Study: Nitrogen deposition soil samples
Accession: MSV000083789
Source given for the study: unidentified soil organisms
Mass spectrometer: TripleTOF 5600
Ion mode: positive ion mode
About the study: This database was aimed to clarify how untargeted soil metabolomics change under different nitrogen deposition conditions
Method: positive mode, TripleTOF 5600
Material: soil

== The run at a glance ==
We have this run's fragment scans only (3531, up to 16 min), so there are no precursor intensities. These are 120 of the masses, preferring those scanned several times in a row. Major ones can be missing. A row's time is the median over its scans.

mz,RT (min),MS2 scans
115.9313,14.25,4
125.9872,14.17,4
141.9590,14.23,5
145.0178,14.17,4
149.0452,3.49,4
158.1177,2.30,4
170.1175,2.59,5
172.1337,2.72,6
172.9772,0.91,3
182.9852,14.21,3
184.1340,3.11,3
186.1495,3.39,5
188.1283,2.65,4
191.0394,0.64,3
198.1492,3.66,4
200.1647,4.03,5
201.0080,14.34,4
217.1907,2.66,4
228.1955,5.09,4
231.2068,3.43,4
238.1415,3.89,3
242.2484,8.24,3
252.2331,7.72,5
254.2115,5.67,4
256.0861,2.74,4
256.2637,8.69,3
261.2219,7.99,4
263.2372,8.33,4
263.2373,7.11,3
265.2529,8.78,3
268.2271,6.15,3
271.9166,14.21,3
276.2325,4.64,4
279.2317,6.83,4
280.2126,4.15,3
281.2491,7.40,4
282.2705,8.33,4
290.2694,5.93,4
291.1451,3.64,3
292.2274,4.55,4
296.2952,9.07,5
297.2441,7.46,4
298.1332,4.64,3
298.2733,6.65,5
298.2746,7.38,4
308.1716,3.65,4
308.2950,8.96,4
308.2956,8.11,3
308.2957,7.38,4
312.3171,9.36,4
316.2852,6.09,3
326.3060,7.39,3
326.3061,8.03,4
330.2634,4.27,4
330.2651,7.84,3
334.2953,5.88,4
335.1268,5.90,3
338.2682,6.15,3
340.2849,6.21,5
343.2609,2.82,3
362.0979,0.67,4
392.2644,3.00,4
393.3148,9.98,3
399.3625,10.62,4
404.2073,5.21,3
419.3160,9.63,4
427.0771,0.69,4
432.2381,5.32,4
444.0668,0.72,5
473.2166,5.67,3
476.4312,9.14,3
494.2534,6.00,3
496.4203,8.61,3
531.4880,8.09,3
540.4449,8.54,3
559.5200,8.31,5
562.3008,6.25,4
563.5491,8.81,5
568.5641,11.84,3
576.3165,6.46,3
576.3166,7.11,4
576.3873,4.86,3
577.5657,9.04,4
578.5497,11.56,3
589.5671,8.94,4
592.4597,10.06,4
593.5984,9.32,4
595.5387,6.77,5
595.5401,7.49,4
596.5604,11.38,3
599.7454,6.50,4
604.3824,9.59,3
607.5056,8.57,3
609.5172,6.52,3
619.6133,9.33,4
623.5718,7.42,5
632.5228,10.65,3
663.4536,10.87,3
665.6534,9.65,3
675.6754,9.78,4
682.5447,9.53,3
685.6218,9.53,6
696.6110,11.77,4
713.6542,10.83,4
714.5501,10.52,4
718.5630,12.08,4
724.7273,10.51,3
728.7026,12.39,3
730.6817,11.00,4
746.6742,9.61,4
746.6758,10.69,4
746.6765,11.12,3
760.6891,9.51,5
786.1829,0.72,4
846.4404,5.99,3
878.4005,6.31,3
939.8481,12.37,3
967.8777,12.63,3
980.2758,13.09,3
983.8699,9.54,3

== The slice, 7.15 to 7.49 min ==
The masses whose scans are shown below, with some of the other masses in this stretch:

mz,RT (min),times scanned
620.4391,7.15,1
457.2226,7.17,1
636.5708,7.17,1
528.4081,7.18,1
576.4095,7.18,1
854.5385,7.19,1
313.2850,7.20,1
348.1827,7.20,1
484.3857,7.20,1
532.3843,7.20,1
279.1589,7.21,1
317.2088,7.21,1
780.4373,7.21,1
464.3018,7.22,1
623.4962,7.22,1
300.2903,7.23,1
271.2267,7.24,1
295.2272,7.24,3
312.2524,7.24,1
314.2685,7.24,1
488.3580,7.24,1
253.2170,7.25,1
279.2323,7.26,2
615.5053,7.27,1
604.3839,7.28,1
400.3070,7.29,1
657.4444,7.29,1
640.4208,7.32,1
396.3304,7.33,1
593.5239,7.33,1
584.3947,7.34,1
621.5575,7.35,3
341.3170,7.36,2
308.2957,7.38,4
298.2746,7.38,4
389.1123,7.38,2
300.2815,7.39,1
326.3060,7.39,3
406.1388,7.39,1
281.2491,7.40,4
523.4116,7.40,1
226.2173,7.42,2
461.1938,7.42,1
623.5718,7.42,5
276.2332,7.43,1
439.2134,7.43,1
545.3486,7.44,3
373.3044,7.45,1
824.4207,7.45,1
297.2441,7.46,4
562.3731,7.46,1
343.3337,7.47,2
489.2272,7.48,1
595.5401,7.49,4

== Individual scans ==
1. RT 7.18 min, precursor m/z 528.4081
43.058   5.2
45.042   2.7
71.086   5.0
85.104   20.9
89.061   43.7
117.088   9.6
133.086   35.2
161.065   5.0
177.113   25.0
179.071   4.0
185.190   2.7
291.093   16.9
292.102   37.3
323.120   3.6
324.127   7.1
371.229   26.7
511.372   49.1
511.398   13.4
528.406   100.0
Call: Fragments with one fitting formula: 89.061 C4H9O2+, 71.086 C5H11+. Often a marker: 89.061 (polyethylene glycol unit); isomers are possible.

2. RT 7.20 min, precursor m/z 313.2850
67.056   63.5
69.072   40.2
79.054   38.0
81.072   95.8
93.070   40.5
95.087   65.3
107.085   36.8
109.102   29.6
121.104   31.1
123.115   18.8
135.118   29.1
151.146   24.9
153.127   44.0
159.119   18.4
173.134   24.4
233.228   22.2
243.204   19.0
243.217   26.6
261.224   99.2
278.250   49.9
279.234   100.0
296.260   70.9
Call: Tentative composition C18H37N2O2+. This ion alone may not settle the call. Some main peaks are unassigned, so the spectrum may be mixed.

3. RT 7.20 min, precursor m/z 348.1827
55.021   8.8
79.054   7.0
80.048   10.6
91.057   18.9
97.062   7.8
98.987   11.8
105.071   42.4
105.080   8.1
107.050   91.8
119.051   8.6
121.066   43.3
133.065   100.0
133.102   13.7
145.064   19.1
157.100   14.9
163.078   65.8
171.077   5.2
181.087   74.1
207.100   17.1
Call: Tentatively OCC(O)COc1ccc(Cc2ccc(OCC3CO3)cc2)cc1 (C19H22O5, [M+NH4]+). (p = 0.58). Class: Benzene and substituted derivatives.
Peak formulas, by exact mass:
181.087 C10H13O3+
145.064 C10H9O+
133.102 C10H13+
133.065 C9H9O+
121.066 C8H9O+
107.050 C7H7O+
105.071 C8H9+
79.054 C6H7+
Structure candidates for C19H22O5 [M+NH4]+, most likely first:
0.58 OCC(O)COc1ccc(Cc2ccc(OCC3CO3)cc2)cc1
0.42 none of these

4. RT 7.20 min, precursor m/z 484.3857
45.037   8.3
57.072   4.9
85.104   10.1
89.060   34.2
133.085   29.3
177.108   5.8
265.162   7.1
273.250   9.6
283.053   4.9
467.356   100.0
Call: Tentatively CCCCCCCCCCOCCOCCOCCOCCOCCOCCOCCO or a related isomer (C24H50O8, [M+NH4]+). (p = 0.59). Class: Organooxygen compounds. This scan alone may not settle the call.
Peak formulas, by exact mass:
467.356 C24H51O8+
133.085 C6H13O3+
89.060 C4H9O2+

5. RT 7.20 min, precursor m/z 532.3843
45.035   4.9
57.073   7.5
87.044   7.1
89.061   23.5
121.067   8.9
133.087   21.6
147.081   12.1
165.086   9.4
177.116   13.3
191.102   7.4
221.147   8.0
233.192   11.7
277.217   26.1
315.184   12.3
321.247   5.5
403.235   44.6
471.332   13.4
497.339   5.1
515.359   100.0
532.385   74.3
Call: Likely CC(C)(C)CC(C)(C)c1ccc(OCCOCCOCCOCCOCCOCCOCCO)cc1 (C28H50O8, [M+NH4]+). (p = 0.73). Class: Benzene and substituted derivatives.
Peak formulas, by exact mass:
532.385 C28H54NO8+ (precursor)
515.359 C28H51O8+
471.332 C26H47O7+
403.235 C20H35O8+
277.217 C18H29O2+
233.192 C16H25O+
177.116 C11H15NO+•
147.081 C10H11O+
87.044 C4H7O2+
45.035 C2H5O+
Structure candidates for C28H50O8 [M+NH4]+, most likely first:
0.73 CC(C)(C)CC(C)(C)c1ccc(OCCOCCOCCOCCOCCOCCOCCO)cc1
0.04 CCCCCC(C)(C)c1ccc(OCCOCCOCCOCCOCCOCCOCCO)cc1
0.23 none of these

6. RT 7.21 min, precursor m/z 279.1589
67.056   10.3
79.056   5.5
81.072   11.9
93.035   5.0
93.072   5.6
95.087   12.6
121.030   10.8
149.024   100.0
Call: Tentative composition C16H23O4+. This spectrum alone may not be enough to confirm it. (p = 0.60).
Peak formulas, by exact mass:
149.024 C8H5O3+
95.087 C7H11+
93.035 C6H5O+

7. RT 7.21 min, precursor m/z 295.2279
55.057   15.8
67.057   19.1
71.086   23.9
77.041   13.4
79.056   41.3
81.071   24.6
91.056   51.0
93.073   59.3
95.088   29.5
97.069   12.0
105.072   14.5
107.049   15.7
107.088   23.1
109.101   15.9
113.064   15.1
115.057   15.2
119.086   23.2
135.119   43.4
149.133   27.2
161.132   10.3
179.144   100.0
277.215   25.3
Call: C18H31O3+; most likely C18H30O3 as [M+H]+. No structure assigned. (p = 0.72).
Peak formulas, by exact mass:
277.215 C18H29O2+
179.144 C12H19O+
161.132 C12H17+
149.133 C11H17+
119.086 C9H11+
109.101 C8H13+
107.049 C7H7O+
91.056 C7H7+
81.071 C6H9+
79.056 C6H7+
71.086 C5H11+

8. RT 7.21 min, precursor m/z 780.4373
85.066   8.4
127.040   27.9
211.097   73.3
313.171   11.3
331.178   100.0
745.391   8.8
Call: C37H66NO16+; most likely C37H62O16 as [M+NH4]+. No structure assigned. (p = 0.99). Class: Saccharolipids.
Peak formulas, by exact mass:
331.178 C16H27O7+
313.171 C19H23NO3+•
211.097 C11H15O4+
127.040 C6H7O3+
85.066 C5H9O+
Structure candidates for C37H62O16 [M+NH4]+, most likely first:
0.28 CC(C)CC(=O)OC1C(CO)OC(OC2(CO)OC(CO)C(OC(=O)CC(C)C)C2OC(=O)CC(C)C)C(OC(=O)CC(C)C)C1OC(=O)CC(C)C
0.09 CC(C)CC(=O)OCC1OC(COC(=O)CC(C)C)(OC2OC(CO)C(OC(=O)CC(C)C)C(OC(=O)CC(C)C)C2OC(=O)CC(C)C)C(O)C1O
0.05 CC(C)CC(=O)OCC1OC(CO)(OC2OC(CO)C(OC(=O)CC(C)C)C(O)C2OC(=O)CC(C)C)C(OC(=O)CC(C)C)C1OC(=O)CC(C)C
0.04 CC(C)CC(=O)OCC1OC(OC2(CO)OC(COC(=O)CC(C)C)C(OC(=O)CC(C)C)C2OC(=O)CC(C)C)C(OC(=O)CC(C)C)C(O)C1O
0.54 none of these

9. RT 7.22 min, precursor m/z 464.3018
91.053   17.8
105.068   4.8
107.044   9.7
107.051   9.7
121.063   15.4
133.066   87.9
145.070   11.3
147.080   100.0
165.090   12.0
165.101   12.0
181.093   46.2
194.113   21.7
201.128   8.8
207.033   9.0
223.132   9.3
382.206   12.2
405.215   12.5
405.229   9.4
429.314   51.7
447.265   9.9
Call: Tentative composition C26H42NO6+. (p = 0.64).
Peak formulas, by exact mass:
405.229 C23H33O6+
223.132 C13H19O3+
201.128 C14H17O+
165.090 C10H13O2+
147.080 C10H11O+
133.066 C9H9O+

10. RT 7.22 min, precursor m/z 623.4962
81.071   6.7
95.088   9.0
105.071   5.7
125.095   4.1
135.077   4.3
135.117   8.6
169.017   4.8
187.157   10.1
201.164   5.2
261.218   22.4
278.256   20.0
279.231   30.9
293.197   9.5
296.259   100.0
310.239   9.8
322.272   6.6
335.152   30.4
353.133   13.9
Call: Fragments with one fitting formula: 135.117 C10H15+, 105.071 C8H9+, 81.071 C6H9+.

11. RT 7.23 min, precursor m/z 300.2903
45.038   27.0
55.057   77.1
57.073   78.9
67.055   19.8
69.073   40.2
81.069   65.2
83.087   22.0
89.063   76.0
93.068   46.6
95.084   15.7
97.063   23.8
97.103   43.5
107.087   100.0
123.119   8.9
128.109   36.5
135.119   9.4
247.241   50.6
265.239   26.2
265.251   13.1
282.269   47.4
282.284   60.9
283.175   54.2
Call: Ion formula C18H38NO2+; adduct and structure open. Some main peaks are unassigned, so the spectrum may be mixed.

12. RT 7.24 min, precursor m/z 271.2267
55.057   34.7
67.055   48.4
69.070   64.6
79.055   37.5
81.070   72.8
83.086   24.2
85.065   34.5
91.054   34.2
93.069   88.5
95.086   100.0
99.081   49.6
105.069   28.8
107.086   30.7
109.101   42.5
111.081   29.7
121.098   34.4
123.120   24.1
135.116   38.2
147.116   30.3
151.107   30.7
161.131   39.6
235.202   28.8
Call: C16H31O3+; most likely C16H30O3 as [M+H]+. No structure assigned. (p = 0.88). Class: Fatty Acyls.
Peak formulas, by exact mass:
135.116 C10H15+
111.081 C7H11O+
109.101 C8H13+
107.086 C8H11+
99.081 C6H11O+
95.086 C7H11+
91.054 C7H7+
85.065 C5H9O+
83.086 C6H11+
81.070 C6H9+
79.055 C6H7+
69.070 C5H9+
67.055 C5H7+

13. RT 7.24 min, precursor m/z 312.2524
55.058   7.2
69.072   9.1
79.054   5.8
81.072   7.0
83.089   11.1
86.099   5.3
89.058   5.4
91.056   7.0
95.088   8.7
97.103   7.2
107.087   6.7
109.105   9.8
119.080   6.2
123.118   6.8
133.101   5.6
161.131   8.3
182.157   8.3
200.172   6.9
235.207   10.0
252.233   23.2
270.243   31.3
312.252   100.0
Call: Ion formula C18H34NO3+; adduct and structure open. This scan alone may not settle the call.

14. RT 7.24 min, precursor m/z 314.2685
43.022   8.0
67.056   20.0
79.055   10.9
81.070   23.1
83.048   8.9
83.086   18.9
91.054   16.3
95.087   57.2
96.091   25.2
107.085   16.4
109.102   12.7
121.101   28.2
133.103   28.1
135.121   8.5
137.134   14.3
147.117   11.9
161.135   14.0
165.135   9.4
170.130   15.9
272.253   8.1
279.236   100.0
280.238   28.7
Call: C18H36NO3+; most likely C18H32O3 as [M+NH4]+. No structure assigned. (p = 0.89).
Peak formulas, by exact mass:
147.117 C11H15+
137.134 C10H17+
121.101 C9H13+
109.102 C8H13+
107.085 C8H11+
95.087 C7H11+
91.054 C7H7+
83.086 C6H11+
81.070 C6H9+
79.055 C6H7+

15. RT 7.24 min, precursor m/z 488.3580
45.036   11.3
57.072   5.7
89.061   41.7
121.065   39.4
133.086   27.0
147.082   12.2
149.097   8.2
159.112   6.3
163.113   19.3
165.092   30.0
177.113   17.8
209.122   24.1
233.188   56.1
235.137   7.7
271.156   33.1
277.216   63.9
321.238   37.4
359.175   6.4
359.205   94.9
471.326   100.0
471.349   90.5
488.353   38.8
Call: Ion formula C26H50NO7+; adduct and structure open.

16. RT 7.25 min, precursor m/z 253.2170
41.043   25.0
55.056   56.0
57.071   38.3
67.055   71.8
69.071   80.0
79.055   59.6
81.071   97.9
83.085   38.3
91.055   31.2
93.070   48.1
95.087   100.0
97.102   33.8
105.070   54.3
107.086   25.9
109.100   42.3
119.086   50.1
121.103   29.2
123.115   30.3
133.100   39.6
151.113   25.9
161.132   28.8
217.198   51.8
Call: Elutes with scan 12, and the two masses fit one molecule, C16H30O3, as [M+H]+ there and [M+H-H2O]+ here. That would make the ion C16H29O2+.
Peak formulas, by exact mass:
151.113 C10H15O+
119.086 C9H11+
107.086 C8H11+
105.070 C8H9+
97.102 C7H13+
95.087 C7H11+
93.070 C7H9+
91.055 C7H7+
83.085 C6H11+
81.071 C6H9+
79.055 C6H7+
69.071 C5H9+
67.055 C5H7+

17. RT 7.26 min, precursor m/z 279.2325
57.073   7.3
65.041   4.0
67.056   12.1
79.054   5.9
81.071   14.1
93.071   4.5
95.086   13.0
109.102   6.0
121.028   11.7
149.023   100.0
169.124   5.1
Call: Ion formula C18H31O2+; adduct and structure open. Some main peaks are unassigned, so the spectrum may be mixed.

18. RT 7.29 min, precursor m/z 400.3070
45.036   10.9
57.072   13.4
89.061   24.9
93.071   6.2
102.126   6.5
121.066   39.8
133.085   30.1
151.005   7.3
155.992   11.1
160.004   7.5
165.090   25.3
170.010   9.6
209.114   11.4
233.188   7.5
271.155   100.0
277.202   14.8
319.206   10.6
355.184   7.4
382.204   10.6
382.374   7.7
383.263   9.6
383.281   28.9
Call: Ion formula C22H42NO5+; adduct and structure open. (p = 0.99).
Peak formulas, by exact mass:
383.281 C22H39O5+
277.202 C14H29O5+
271.155 C14H23O5+
165.090 C10H13O2+
121.066 C8H9O+
93.071 C7H9+

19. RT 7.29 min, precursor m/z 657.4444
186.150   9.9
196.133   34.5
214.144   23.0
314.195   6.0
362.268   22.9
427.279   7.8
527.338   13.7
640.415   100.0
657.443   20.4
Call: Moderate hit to Enniatin B, CC(C)C1OC(=O)C(C(C)C)N(C)C(=O)C(C(C)C)OC(=O)C(C(C)C)N(C)C(=O)C(C(C)C)OC(=O)C(C(C)C)N(C)C1=O; C33H57N3O9 as [M+NH4]+. The formula is firmer than the structure. Class: Organic acids and derivatives > Peptidomimetics.
Peak formulas, by exact mass:
657.443 C33H61N4O9+ (precursor)
640.415 C33H58N3O9+
214.144 C11H20NO3+
196.133 C11H18NO2+

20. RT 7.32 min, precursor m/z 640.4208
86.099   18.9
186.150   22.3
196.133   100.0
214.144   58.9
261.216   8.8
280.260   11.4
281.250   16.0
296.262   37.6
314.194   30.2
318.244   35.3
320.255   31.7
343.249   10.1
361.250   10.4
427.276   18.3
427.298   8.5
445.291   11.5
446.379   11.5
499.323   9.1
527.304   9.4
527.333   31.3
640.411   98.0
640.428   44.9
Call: Elutes with scan 19, and the two masses fit one molecule, C33H57N3O9, as [M+NH4]+ there and [M+H]+ here. Likely Enniatin B, CC(C)C1OC(=O)C(C(C)C)N(C)C(=O)C(C(C)C)OC(=O)C(C(C)C)N(C)C(=O)C(C(C)C)OC(=O)C(C(C)C)N(C)C1=O (C33H57N3O9, [M+H]+). (p = 0.77). Class: Peptidomimetics.
Peak formulas, by exact mass:
640.411 C33H58N3O9+ (precursor)
527.333 C27H47N2O8+
446.379 C32H48N+
445.291 C22H41N2O7+
361.250 C21H33N2O3+
343.249 C19H35O5+
320.255 C15H34N3O4+
318.244 C20H32NO2+
314.194 C11H28N3O7+
281.250 C18H33O2+
214.144 C11H20NO3+
196.133 C11H18NO2+
186.150 C10H20NO2+
Structure candidates for C33H57N3O9 [M+H]+, most likely first:
0.77 Enniatin B, CC(C)C1OC(=O)C(C(C)C)N(C)C(=O)C(C(C)C)OC(=O)C(C(C)C)N(C)C(=O)C(C(C)C)OC(=O)C(C(C)C)N(C)C1=O
0.05 CCCC1OC(=O)C(C(C)C)N(C)C(=O)C(CCC)OC(=O)C(C(C)C)N(C)C(=O)C(CCC)OC(=O)C(C(C)C)N(C)C1=O
0.18 none of these

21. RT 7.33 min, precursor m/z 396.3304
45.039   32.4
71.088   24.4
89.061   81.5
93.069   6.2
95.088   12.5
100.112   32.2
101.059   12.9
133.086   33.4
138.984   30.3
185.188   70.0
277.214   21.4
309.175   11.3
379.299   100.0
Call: Ion formula C20H46NO6+; adduct and structure open. This scan alone may not settle the call.

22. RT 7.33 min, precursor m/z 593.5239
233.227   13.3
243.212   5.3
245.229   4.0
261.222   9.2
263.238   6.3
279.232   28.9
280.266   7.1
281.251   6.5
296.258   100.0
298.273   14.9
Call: Candidate ion formulas, none certain: C36H69N2O4+, score 0.29.

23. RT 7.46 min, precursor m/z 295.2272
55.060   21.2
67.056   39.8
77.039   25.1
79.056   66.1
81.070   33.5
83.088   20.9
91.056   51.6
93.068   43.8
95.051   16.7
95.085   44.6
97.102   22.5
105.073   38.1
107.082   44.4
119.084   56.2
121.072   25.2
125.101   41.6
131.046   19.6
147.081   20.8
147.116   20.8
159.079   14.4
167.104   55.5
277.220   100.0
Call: Ion formula C18H31O3+; adduct and structure open. Some main peaks are unassigned, so the spectrum may be mixed.

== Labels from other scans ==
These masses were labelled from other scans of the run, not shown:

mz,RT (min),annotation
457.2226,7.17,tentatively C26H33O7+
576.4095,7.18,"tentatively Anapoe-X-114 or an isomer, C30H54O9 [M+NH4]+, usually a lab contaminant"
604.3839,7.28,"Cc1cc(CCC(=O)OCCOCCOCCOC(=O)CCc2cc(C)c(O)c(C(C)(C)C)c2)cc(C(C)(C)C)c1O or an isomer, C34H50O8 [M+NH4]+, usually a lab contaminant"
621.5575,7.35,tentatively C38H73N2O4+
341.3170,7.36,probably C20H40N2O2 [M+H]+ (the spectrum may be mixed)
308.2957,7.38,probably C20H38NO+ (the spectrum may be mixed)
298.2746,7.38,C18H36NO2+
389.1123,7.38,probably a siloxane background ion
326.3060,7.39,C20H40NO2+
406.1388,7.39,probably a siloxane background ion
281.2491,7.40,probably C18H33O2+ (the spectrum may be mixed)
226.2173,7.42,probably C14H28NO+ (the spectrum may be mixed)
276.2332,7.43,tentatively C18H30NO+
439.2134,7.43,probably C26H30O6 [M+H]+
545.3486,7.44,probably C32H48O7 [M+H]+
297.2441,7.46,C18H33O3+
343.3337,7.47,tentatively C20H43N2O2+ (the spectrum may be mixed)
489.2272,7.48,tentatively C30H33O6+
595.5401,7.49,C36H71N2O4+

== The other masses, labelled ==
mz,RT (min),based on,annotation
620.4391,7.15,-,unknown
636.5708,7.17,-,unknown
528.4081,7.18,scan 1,unknown
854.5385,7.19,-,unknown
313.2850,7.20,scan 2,tentatively C18H37N2O2+ (the spectrum may be mixed)
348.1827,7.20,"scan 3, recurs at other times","tentatively OCC(O)COc1ccc(Cc2ccc(OCC3CO3)cc2)cc1, C19H22O5 [M+NH4]+ (perhaps background, or a peak's tail)"
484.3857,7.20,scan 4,"tentatively CCCCCCCCCCOCCOCCOCCOCCOCCOCCOCCO or an isomer, C24H50O8 [M+NH4]+, usually a lab contaminant"
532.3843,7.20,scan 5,"likely CC(C)(C)CC(C)(C)c1ccc(OCCOCCOCCOCCOCCOCCOCCO)cc1, C28H50O8 [M+NH4]+, usually a lab contaminant"
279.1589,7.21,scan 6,tentatively C16H23O4+
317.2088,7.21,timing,probably [M+Na]+ of the molecule that gives 295.2272 (C18H30O3)
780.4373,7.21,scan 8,probably C37H62O16 [M+NH4]+
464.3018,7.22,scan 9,tentatively C26H42NO6+
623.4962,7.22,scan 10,unknown
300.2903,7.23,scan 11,probably C18H38NO2+ (the spectrum may be mixed)
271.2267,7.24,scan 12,probably C16H30O3 [M+H]+
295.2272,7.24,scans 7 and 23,probably C18H30O3 [M+H]+
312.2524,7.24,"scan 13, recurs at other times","probably C18H34NO3+ (perhaps background, or a peak's tail)"
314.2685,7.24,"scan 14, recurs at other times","probably C18H32O3 [M+NH4]+ (perhaps background, or a peak's tail)"
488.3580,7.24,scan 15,probably C26H50NO7+
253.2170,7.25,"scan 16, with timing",probably [M+H-H2O]+ of the molecule that gives 271.2267 (C16H30O3)
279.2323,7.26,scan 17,probably C18H31O2+ (the spectrum may be mixed)
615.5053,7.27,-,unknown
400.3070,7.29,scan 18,C22H42NO5+
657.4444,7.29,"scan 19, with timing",probably [M+NH4]+ of the molecule that gives 640.4208 (likely Enniatin B)
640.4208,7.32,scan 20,"likely Enniatin B, C33H57N3O9 [M+H]+"
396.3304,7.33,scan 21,probably C20H46NO6+
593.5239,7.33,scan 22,unknown
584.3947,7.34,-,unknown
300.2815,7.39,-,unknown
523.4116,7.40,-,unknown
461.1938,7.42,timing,probably [M+Na]+ of the molecule that gives 439.2134 (C26H30O6)
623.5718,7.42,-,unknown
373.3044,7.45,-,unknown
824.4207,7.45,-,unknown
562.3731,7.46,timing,probably [M+NH4]+ of the molecule that gives 545.3486 (C32H48O7)

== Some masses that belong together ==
- At 7.24 min, 2 masses probably come from one molecule, C16H30O3: 271.2267 [M+H]+ and 253.2170 [M+H-H2O]+.
- At 7.24 min, 2 masses probably come from one molecule, C18H30O3: 295.2272 [M+H]+ and 317.2088 [M+Na]+.
- At 7.32 min, 2 masses probably come from one molecule, likely Enniatin B (C33H57N3O9): 640.4208 [M+H]+ and 657.4444 [M+NH4]+.
- At 7.43 min, 2 masses probably come from one molecule, C26H30O6: 439.2134 [M+H]+ and 461.1938 [M+Na]+.
- At 7.44 min, 2 masses probably come from one molecule, C32H48O7: 545.3486 [M+H]+ and 562.3731 [M+NH4]+.